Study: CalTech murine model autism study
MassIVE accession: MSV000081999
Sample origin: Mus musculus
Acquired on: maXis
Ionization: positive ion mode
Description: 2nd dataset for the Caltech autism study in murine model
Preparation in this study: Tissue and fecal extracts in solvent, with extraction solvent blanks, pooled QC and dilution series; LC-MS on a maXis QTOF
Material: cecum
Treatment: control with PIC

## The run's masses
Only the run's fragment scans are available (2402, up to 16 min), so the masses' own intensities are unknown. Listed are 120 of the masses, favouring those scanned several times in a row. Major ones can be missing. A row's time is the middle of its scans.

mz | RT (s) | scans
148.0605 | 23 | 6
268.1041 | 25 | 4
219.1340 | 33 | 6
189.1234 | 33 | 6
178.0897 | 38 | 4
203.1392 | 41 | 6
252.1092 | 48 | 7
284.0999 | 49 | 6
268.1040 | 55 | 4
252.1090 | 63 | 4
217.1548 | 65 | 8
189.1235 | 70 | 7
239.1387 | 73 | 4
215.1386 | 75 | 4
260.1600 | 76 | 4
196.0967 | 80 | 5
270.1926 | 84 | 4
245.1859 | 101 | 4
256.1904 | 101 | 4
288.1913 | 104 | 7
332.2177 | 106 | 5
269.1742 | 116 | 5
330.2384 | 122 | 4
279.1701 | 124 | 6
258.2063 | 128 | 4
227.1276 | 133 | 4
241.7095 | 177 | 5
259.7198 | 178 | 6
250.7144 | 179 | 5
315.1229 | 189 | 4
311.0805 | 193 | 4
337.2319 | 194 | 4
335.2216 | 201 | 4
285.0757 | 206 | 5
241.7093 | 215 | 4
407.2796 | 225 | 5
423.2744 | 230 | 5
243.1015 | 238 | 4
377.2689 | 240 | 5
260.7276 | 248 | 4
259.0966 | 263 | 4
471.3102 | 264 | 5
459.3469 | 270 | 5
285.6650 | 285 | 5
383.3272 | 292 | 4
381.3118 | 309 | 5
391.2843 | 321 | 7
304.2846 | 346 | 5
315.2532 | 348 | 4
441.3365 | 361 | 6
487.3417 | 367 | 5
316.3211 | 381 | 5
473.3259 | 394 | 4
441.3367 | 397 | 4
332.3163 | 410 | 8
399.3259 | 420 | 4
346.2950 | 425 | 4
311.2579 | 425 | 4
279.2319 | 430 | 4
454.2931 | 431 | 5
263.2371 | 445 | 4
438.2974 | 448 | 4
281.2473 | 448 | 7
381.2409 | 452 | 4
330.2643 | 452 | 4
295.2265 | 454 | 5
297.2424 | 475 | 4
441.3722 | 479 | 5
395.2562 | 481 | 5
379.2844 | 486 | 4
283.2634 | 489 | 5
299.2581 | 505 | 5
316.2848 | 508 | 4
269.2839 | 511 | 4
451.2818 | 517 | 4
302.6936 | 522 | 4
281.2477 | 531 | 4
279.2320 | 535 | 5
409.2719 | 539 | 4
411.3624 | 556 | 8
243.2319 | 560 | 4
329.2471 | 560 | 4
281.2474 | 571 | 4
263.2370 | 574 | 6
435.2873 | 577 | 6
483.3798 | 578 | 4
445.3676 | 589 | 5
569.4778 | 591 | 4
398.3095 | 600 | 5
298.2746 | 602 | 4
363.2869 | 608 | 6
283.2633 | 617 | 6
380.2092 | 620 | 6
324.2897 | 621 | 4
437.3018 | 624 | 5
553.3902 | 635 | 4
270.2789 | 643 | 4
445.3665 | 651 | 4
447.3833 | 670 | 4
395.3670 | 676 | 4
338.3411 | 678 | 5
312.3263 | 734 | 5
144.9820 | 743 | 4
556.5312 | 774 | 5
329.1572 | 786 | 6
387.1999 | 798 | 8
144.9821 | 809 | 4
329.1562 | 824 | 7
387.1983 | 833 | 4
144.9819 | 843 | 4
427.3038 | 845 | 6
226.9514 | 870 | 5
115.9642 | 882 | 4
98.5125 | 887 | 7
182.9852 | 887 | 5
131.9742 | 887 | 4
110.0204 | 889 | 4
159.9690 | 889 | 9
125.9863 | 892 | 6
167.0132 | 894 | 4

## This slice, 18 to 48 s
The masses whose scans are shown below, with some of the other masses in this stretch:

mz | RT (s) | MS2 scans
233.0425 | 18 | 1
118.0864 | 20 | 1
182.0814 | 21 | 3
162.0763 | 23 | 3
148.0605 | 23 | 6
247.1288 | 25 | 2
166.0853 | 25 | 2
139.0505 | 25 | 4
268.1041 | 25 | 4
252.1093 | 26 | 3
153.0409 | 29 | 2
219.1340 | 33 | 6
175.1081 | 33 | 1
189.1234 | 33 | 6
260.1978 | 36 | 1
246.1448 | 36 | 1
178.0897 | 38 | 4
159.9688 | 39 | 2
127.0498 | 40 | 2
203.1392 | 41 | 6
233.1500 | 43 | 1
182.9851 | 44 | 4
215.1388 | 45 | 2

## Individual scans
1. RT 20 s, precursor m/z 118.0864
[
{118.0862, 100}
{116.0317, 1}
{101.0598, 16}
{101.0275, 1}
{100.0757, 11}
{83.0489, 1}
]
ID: The ion is C5H12NO2+.
Annotated peaks:
- 83.0489 C5H7O+ (H2O + NH3 lost)
- 100.0757 C5H10NO+ (H2O lost)
- 101.0598 C5H9O2+ (NH3 lost)
- 118.0862 C5H12NO2+ (precursor)

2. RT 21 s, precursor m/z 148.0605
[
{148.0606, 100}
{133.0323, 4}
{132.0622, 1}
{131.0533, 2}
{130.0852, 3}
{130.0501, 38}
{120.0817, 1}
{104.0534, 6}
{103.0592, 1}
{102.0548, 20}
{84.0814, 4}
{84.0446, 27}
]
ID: The ion is C5H10NO4+. Class: Carboxylic acids and derivatives.
Annotated peaks:
- 84.0446 C4H6NO+ (CH2O2 + H2O lost)
- 102.0548 C4H8NO2+ (CH2O2 lost)
- 130.0501 C5H8NO3+ (H2O lost)
- 148.0606 C5H10NO4+ (precursor)

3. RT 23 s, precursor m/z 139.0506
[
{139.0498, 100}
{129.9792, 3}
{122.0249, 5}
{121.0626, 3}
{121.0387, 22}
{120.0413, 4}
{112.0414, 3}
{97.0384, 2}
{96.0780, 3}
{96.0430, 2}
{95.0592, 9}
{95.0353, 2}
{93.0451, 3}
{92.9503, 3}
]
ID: Ion C6H7N2O2+, likely [M+H]+ of C6H6N2O2; structure open.
Candidates for C6H6N2O2 [M+H]+, with the chance of each:
- 6-aminonicotinic acid, Nc1ccc(C(=O)O)cn1, p=0.29
- 2-aminonicotinic acid, Nc1ncccc1C(=O)O, p=0.13
- 1H-1,3-diazepine-5-carboxylic acid, O=C(O)C1=CN=CNC=C1, p=0.07
- Urocanic acid, O=C(O)C=Cc1cnc[nH]1, p=0.06
- 1H-diazepine-4-carboxylic acid, O=C(O)C1=CC=CNN=C1, p=0.04
- something else, p=0.41
Annotated peaks:
- 93.0451 C5H5N2+ (CH2O2 lost)
- 95.0592 C5H7N2+ (CO2 lost)
- 96.0430 C5H6NO+ (HNCO lost)
- 97.0384 C4H5N2O+ (C2H2O lost)
- 121.0387 C6H5N2O+ (H2O lost)
- 122.0249 C6H4NO2+ (NH3 lost)
- 139.0498 C6H7N2O2+ (precursor)

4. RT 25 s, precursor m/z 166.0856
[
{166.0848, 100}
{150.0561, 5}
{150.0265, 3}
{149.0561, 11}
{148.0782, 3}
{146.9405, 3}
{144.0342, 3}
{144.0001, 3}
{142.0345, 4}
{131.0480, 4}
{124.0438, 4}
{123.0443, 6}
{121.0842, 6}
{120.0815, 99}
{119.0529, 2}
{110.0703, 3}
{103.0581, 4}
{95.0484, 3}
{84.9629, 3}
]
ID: Ion C9H12NO2+, likely [M+H]+ of C9H11NO2; structure open.
Candidates, with the chance of each:
- Phenylalanine, NC(Cc1ccccc1)C(=O)O as [M+H]+, p=0.25
- Cinnamic acid, O=C(O)C=Cc1ccccc1 as [M+NH4]+, p=0.05
- something else, p=0.70
Annotated peaks:
- 120.0815 C8H10N+ (CH2O2 lost)
- 123.0443 C7H7O2+ (C2H5N lost)
- 150.0561 C8H8NO2+ (CH4 lost)
- 166.0848 C9H12NO2+ (precursor)

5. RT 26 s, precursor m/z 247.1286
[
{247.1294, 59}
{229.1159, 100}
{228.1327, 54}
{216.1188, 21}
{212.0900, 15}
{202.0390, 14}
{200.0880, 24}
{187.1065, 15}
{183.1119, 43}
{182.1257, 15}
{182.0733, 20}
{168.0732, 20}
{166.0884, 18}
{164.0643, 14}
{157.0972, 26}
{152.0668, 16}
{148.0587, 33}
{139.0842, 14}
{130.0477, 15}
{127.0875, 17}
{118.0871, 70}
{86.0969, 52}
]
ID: Ion formula probably C10H19N2O5+. This scan alone may not settle the call.

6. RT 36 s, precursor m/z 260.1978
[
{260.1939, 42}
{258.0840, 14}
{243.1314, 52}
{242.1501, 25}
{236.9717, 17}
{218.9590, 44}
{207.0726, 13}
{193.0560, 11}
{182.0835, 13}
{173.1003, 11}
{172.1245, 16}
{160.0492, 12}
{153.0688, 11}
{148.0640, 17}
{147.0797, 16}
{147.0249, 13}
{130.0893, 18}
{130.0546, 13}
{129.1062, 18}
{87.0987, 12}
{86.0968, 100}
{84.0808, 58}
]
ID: Fragments with one fitting formula: 86.0968 C5H12N+, 84.0808 C5H10N+. Possible markers: 86.0968 (leucine or isoleucine immonium), 84.0808 (lysine or pipecolate immonium).

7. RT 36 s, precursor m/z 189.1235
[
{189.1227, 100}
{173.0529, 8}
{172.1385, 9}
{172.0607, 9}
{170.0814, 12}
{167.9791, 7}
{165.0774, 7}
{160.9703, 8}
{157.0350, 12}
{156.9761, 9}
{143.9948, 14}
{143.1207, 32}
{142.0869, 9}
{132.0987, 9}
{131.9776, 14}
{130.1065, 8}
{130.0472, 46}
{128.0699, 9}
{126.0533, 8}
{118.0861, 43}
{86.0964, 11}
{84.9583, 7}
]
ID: Ion C8H17N2O3+, likely [M+H]+ of C8H16N2O3; structure open.

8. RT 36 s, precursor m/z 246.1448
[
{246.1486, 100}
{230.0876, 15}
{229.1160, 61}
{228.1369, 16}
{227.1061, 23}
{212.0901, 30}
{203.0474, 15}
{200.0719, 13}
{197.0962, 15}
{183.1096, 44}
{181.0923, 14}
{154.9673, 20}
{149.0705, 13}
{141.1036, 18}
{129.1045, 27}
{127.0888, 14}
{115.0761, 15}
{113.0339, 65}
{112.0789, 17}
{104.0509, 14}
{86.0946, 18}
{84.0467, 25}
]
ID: Fragments with one fitting formula: 115.0761 C6H11O2+, 113.0339 C4H5N2O2+.

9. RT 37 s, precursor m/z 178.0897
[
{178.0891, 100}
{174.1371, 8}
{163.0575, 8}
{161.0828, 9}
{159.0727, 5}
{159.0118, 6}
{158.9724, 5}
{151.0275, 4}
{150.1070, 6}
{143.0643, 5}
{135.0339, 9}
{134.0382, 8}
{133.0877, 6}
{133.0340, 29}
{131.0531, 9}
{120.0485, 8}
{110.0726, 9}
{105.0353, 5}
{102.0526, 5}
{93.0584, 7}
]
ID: The ion is C7H16NO2S+. This scan alone may not settle the call.

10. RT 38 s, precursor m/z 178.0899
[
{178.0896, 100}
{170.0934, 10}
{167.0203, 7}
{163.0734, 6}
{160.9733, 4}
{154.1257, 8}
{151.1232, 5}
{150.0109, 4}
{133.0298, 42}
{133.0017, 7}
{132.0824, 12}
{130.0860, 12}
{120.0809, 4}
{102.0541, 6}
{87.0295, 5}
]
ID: Ion C7H16NO2S+, likely [M+H]+ of C7H15NO2S; structure open.

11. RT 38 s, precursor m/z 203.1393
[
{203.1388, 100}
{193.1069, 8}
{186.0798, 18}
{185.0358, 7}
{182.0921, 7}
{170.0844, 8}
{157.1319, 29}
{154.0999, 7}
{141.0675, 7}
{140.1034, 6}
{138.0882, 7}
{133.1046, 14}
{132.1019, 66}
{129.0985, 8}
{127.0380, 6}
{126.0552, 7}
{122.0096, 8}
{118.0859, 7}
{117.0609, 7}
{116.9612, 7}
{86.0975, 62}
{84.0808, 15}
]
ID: Ion C9H19N2O3+, likely [M+H]+ of C9H18N2O3; structure open. Class: Carboxylic acids and derivatives.
Candidates for C9H18N2O3 [M+H]+, with the chance of each:
- Ala-Leu, CC(C)CC(NC(=O)C(C)N)C(=O)O, p=0.25
- Ala-Ile, CCC(C)C(NC(=O)C(C)N)C(=O)O, p=0.22
- H-Beta-Ala-Leu-OH, CC(C)CC(NC(=O)CCN)C(=O)O, p=0.05
- something else, p=0.48
Annotated peaks:
- 84.0808 C5H10N+
- 86.0975 C5H12N+
- 118.0859 C5H12NO2+ (C4H7NO lost)
- 126.0552 C6H8NO2+
- 132.1019 C6H14NO2+ (C3H5NO lost)
- 203.1388 C9H19N2O3+ (precursor)

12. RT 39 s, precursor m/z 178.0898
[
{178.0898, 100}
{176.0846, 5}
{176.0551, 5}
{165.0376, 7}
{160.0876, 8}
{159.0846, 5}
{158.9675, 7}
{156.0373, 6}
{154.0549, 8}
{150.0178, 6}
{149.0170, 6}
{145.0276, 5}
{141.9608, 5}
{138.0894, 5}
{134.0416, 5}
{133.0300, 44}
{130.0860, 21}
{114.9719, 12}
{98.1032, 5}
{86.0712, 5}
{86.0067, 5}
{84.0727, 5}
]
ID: Ion C7H16NO2S+, likely [M+H]+ of C7H15NO2S; structure open.

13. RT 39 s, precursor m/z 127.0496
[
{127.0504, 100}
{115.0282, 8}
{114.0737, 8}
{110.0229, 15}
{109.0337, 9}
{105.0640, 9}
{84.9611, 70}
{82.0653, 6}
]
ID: Ion formula probably C5H7N2O2+. This scan alone may not settle the call.

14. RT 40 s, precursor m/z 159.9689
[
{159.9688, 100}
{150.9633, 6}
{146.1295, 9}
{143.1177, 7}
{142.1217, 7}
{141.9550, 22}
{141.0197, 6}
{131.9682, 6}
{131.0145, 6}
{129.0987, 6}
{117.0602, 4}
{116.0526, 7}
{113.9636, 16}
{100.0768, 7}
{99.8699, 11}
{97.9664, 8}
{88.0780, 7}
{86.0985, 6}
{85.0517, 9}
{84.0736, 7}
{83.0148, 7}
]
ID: Ion formula probably C4H2NO4S+. This scan alone may not settle the call.

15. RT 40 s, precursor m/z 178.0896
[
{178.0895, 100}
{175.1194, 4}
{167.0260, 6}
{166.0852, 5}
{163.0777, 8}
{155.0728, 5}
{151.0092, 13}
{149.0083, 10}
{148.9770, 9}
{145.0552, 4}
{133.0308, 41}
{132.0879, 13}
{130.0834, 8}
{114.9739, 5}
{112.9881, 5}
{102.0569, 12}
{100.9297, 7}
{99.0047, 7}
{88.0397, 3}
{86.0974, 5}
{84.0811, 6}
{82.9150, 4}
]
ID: Tentatively 2-(ethylamino)-4-methylsulfanylbutanoic acid, CCNC(CCSC)C(=O)O (C7H15NO2S, [M+H]+).

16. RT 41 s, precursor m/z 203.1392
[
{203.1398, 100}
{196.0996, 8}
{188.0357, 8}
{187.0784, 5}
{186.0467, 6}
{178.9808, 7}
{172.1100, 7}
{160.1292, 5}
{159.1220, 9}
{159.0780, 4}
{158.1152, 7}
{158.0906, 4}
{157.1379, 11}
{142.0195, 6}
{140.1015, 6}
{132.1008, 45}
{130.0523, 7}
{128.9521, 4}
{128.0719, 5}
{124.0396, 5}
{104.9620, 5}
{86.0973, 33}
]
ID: Ion C9H19N2O3+, likely [M+H]+ of C9H18N2O3; structure open.

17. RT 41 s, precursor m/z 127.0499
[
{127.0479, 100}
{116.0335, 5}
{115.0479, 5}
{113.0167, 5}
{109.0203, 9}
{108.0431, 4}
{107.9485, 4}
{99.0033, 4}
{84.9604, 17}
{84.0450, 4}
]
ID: Neutral losses: HNCO to 84.0450. Fragments with one fitting formula: 84.0450 C4H6NO+. Possible markers: 84.0450 (glutamate or glutamine fragment).

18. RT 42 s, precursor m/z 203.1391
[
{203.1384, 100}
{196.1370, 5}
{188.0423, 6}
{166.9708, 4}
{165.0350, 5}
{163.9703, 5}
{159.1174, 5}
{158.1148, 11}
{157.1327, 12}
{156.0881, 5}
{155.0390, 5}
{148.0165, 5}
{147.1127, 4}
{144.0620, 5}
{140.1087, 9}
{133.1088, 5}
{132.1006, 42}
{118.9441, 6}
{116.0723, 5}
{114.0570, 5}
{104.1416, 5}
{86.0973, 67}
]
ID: Ion C9H19N2O3+, likely [M+H]+ of C9H18N2O3; structure open. Class: Carboxylic acids and derivatives.
Candidates for C9H18N2O3 [M+H]+, with the chance of each:
- Ala-Ile, CCC(C)C(NC(=O)C(C)N)C(=O)O, p=0.18
- Ala-Leu, CC(C)CC(NC(=O)C(C)N)C(=O)O, p=0.13
- H-Beta-Ala-Leu-OH, CC(C)CC(NC(=O)CCN)C(=O)O, p=0.04
- something else, p=0.65
Annotated peaks:
- 86.0973 C5H12N+
- 132.1006 C6H14NO2+ (C3H5NO lost)
- 147.1127 C6H15N2O2+ (C3H4O lost)
- 157.1327 C8H17N2O+ (CH2O2 lost)
- 203.1384 C9H19N2O3+ (precursor)

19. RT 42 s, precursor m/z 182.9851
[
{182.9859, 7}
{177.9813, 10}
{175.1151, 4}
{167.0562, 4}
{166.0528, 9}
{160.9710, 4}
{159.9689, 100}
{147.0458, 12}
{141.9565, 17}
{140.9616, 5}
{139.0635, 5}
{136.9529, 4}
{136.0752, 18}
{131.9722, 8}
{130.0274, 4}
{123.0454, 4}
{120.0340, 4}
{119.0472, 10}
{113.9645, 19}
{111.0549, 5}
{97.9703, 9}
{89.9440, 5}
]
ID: Reads as inorganic or metal-containing ion.

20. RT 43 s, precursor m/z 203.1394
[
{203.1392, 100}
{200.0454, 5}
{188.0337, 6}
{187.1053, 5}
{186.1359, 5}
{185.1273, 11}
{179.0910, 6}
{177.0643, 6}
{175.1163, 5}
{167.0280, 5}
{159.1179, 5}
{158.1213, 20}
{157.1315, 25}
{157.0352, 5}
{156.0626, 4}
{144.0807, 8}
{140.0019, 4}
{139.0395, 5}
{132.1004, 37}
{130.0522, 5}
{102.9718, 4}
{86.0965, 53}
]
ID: Ion C9H19N2O3+, likely [M+H]+ of C9H18N2O3; structure open.

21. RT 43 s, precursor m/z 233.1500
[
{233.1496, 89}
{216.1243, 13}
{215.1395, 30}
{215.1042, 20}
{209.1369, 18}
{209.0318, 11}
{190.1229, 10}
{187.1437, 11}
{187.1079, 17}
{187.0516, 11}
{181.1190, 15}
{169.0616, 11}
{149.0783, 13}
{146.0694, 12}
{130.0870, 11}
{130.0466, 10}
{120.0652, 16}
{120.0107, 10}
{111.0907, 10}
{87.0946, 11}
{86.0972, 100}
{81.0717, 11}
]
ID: Ion C10H21N2O4+, likely [M+H]+ of C10H20N2O4; structure open. Class: Carboxylic acids and derivatives.
Candidates for C10H20N2O4 [M+H]+, with the chance of each:
- Ile-Thr, CCC(C)C(N)C(=O)NC(C(=O)O)C(C)O, p=0.20
- something else, p=0.80
Annotated peaks:
- 86.0972 C5H12N+
- 111.0907 C6H11N2+
- 120.0652 C4H10NO3+
- 130.0870 C6H12NO2+
- 181.1190 C6H17N2O4+ (C4H4 lost)
- 187.1079 C8H15N2O3+ (C2H6O lost)
- 187.1437 C9H19N2O2+ (CH2O2 lost)
- 215.1395 C10H19N2O3+ (H2O lost)
- 216.1243 C10H18NO4+ (NH3 lost)
- 233.1496 C10H21N2O4+ (precursor)

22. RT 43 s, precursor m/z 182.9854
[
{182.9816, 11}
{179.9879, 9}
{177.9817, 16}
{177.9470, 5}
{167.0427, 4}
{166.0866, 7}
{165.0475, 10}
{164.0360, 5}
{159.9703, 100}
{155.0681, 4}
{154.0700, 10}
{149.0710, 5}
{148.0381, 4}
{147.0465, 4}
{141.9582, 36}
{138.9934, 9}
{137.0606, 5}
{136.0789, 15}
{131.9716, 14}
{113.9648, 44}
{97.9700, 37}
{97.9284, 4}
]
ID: Reads as inorganic or metal-containing ion.

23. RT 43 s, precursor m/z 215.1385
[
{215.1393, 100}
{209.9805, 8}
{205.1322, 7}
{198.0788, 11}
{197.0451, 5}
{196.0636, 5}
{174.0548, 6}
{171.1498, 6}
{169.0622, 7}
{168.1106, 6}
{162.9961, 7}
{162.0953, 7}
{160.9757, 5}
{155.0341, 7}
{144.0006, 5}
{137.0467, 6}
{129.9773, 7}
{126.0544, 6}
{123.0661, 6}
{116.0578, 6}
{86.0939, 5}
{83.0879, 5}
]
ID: Ion formula probably C10H19N2O3+. This scan alone may not settle the call.

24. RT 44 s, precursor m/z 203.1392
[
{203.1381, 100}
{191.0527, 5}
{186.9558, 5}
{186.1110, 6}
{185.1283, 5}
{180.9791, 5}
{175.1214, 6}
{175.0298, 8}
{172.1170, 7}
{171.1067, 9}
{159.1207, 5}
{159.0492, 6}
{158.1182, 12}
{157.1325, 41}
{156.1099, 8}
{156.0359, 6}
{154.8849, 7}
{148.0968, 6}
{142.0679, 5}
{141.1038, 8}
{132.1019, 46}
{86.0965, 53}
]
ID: Ion C9H19N2O3+, likely [M+H]+ of C9H18N2O3; structure open. Class: Carboxylic acids and derivatives.
Candidates for C9H18N2O3 [M+H]+, with the chance of each:
- Ala-Ile, CCC(C)C(NC(=O)C(C)N)C(=O)O, p=0.31
- Ala-Leu, CC(C)CC(NC(=O)C(C)N)C(=O)O, p=0.10
- H-Beta-Ala-Leu-OH, CC(C)CC(NC(=O)CCN)C(=O)O, p=0.07
- something else, p=0.52
Annotated peaks:
- 86.0965 C5H12N+
- 132.1019 C6H14NO2+ (C3H5NO lost)
- 148.0968 C6H14NO3+ (C3H5N lost)
- 157.1325 C8H17N2O+ (CH2O2 lost)
- 158.1182 C8H16NO2+ (CH3NO lost)
- 185.1283 C9H17N2O2+ (H2O lost)
- 186.1110 C9H16NO3+ (NH3 lost)
- 203.1381 C9H19N2O3+ (precursor)

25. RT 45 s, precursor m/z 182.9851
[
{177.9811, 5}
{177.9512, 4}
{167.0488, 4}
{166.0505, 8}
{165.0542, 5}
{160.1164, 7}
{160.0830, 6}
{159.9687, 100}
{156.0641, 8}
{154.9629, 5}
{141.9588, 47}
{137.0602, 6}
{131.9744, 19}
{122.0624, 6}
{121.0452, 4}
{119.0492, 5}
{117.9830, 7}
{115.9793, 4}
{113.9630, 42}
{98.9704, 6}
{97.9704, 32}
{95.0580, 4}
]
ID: Reads as inorganic or metal-containing ion.

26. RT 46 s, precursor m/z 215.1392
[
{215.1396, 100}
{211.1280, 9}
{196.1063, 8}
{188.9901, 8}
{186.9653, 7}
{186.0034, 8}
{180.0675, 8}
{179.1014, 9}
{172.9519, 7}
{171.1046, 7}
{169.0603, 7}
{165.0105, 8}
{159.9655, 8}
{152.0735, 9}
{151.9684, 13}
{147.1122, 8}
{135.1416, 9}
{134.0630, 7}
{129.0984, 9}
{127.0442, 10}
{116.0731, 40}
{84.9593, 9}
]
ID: Ion formula probably C10H19N2O3+. This ion alone may not settle the call.

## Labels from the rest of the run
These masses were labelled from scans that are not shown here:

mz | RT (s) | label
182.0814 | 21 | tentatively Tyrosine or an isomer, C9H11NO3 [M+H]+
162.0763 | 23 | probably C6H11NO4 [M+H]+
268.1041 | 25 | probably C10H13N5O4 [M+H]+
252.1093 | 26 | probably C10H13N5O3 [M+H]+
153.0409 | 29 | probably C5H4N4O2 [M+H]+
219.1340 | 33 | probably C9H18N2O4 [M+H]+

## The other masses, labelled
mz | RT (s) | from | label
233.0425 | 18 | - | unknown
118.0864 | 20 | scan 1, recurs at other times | C5H12NO2+ (perhaps background, or a peak's tail)
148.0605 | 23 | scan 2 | C5H10NO4+
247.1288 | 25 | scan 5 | tentatively C10H19N2O5+
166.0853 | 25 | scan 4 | probably C9H11NO2 [M+H]+
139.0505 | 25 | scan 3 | probably C6H6N2O2 [M+H]+
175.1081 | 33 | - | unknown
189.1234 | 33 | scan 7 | probably C8H16N2O3 [M+H]+
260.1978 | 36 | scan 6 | unknown
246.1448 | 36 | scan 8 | unknown
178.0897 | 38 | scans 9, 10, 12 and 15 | tentatively 2-(ethylamino)-4-methylsulfanylbutanoic acid, C7H15NO2S [M+H]+
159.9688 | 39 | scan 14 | tentatively C4H2NO4S+
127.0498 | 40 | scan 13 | tentatively C5H7N2O2+
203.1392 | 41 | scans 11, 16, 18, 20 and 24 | probably C9H18N2O3 [M+H]+
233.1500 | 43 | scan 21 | probably C10H20N2O4 [M+H]+
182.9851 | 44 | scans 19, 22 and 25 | probably an inorganic or metal-containing ion
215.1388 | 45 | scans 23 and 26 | tentatively C10H19N2O3+